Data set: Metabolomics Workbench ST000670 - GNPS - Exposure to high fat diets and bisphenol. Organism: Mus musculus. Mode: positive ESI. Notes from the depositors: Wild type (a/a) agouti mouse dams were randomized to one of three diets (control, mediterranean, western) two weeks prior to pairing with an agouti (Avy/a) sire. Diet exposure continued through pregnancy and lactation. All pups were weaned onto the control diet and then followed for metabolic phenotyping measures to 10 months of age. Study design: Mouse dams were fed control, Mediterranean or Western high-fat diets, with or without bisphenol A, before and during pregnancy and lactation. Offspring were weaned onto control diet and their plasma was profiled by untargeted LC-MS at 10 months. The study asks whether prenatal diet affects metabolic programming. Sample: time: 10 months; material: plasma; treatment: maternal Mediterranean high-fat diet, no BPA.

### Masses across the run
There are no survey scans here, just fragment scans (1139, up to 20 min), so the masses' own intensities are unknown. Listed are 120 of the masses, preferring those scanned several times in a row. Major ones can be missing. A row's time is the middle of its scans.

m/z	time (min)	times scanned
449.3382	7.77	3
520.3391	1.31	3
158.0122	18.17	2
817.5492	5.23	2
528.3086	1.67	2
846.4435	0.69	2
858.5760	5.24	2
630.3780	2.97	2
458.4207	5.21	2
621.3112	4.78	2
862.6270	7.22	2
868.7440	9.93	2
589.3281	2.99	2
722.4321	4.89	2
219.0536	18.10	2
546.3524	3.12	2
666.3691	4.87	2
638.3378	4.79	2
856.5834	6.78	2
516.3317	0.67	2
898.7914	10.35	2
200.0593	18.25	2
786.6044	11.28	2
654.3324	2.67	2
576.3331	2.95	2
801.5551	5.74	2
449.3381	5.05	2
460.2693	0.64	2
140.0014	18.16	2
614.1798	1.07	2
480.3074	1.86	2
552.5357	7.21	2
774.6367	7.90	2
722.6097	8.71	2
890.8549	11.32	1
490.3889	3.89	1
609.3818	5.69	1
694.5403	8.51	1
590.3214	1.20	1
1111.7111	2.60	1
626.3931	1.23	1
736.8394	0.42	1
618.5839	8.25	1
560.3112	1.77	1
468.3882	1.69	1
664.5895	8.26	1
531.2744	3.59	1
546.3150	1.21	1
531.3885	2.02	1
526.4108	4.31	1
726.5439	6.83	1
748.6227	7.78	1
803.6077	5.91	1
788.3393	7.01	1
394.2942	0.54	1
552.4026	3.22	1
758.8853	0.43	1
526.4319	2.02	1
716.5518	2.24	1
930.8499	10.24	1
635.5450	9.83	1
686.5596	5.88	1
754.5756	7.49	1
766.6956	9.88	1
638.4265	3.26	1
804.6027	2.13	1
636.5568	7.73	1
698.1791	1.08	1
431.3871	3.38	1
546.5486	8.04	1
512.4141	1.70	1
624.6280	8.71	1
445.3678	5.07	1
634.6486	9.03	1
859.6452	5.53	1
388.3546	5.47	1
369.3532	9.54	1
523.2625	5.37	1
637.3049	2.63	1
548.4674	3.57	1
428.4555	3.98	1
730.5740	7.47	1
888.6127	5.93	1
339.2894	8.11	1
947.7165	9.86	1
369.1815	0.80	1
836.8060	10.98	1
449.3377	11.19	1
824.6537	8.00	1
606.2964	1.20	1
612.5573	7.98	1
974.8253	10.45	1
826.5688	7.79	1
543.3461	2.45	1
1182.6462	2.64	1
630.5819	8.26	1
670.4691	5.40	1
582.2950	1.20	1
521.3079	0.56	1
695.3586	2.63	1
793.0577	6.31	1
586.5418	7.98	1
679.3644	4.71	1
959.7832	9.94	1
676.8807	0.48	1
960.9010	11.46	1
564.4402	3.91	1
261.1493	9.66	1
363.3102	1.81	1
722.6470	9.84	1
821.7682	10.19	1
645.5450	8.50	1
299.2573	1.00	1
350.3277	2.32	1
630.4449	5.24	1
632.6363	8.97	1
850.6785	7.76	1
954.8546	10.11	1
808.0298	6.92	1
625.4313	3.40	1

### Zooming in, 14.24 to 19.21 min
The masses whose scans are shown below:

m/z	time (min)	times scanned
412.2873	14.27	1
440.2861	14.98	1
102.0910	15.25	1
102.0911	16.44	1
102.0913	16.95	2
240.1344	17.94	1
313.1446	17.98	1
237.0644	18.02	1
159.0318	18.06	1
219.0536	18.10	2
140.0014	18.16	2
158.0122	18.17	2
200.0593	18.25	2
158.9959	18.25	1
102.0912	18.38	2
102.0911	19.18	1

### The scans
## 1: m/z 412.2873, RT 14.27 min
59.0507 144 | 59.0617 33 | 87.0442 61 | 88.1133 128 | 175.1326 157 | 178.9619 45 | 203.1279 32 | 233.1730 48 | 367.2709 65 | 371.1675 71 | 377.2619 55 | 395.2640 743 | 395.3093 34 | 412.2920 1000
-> Small ions: 88.1133 C5H14N+, 87.0442 C4H7O2+, 59.0507 C3H7O+. Formula: undetermined. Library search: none.

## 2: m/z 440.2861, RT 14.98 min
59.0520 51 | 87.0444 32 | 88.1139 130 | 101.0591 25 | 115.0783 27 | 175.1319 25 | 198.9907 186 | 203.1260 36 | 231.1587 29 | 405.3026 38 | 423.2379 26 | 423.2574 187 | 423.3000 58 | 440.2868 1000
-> Precursor loses NH3 to 423.2574. Small ions: 88.1139 C5H14N+, 87.0444 C4H7O2+. Formula: undetermined. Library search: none.

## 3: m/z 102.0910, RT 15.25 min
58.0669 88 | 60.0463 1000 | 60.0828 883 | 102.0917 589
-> Tentative composition C5H12NO+.

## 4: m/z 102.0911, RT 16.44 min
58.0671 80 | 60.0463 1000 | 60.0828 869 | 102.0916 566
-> Tentative composition C5H12NO+.

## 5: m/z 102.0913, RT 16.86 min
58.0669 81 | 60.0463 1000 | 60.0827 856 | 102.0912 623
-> Tentative composition C5H12NO+.

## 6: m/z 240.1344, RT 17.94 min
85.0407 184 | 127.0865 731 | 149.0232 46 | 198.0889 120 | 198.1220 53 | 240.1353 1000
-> Tentative composition C11H18N3O3+.
Peak formulas, by exact mass:
240.1353 = precursor
198.0889 = C8H12N3O3+
127.0865 = C6H11N2O+
85.0407 = C3H5N2O+

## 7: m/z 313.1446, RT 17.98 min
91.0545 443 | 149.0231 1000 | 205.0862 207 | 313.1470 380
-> Likely Benzyl butyl phthalate, CCCCOC(=O)c1ccccc1C(=O)OCc1ccccc1 or a close isomer (C19H20O4, [M+H]+). Likely class: Benzene and substituted derivatives.
Ranked candidates for C19H20O4 [M+H]+:
Benzyl butyl phthalate, CCCCOC(=O)c1ccccc1C(=O)OCc1ccccc1: 0.45
something else: 0.55
Peak formulas, by exact mass:
313.1470 = precursor
205.0862 = C12H13O3+
149.0231 = C8H5O3+
91.0545 = C7H7+

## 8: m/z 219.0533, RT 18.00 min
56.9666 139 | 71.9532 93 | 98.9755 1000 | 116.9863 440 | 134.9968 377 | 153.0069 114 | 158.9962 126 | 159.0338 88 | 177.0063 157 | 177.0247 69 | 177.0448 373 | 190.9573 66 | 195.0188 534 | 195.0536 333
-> Precursor loses C3H6 to 177.0063. Formula: undetermined. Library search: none.

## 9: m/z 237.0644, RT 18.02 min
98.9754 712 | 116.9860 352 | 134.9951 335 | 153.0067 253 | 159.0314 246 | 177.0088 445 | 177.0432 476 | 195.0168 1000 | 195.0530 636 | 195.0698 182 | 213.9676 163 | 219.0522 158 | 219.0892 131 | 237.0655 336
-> Likely metal adduct ion.

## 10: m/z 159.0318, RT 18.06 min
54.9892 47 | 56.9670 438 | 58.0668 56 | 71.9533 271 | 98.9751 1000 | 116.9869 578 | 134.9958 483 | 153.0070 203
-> Likely inorganic or metal-containing ion.

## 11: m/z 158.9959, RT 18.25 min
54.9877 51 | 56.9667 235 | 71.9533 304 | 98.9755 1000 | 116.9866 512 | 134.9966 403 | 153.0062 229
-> Likely inorganic or metal-containing ion.

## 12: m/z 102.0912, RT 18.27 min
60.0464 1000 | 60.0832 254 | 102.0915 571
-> Tentative composition C5H12NO+. A better scan would help confirm this.

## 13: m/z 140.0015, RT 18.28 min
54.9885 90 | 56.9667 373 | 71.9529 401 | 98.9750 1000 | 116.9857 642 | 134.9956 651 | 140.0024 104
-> Likely inorganic or metal-containing ion.

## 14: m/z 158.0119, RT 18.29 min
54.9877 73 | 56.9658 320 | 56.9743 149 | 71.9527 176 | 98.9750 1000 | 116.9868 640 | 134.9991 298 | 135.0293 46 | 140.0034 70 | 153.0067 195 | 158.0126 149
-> Likely inorganic or metal-containing ion.

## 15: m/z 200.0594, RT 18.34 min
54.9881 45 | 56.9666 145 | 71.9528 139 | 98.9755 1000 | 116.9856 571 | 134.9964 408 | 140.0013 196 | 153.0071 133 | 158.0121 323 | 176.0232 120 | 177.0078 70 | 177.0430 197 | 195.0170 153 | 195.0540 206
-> Reads as calcium adduct ion (CaC7H14NO3+).

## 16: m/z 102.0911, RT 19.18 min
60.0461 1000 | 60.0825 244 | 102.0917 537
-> Tentative composition C5H12NO+.
Peak formulas, by exact mass:
102.0917 = precursor
60.0825 = C3H10N+
60.0461 = C2H6NO+

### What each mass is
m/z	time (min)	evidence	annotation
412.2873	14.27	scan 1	unknown
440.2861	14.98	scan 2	unknown
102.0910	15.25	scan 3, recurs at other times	tentatively C5H12NO+ (perhaps background, or a peak's tail)
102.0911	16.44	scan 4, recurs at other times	tentatively C5H12NO+ (perhaps background, or a peak's tail)
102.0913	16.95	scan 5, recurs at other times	tentatively C5H12NO+ (perhaps background, or a peak's tail)
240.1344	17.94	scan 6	tentatively C11H18N3O3+
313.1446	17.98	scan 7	likely Benzyl butyl phthalate or an isomer, C19H20O4 [M+H]+, usually a lab contaminant
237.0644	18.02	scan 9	probably a metal adduct ion
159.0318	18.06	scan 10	probably an inorganic or metal-containing ion
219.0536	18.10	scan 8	unknown
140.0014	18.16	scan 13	probably an inorganic or metal-containing ion
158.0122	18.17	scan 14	probably an inorganic or metal-containing ion
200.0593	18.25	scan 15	probably a calcium adduct ion
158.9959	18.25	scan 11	probably an inorganic or metal-containing ion
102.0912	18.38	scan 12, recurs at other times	tentatively C5H12NO+ (perhaps background, or a peak's tail)
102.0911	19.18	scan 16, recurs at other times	tentatively C5H12NO+ (perhaps background, or a peak's tail)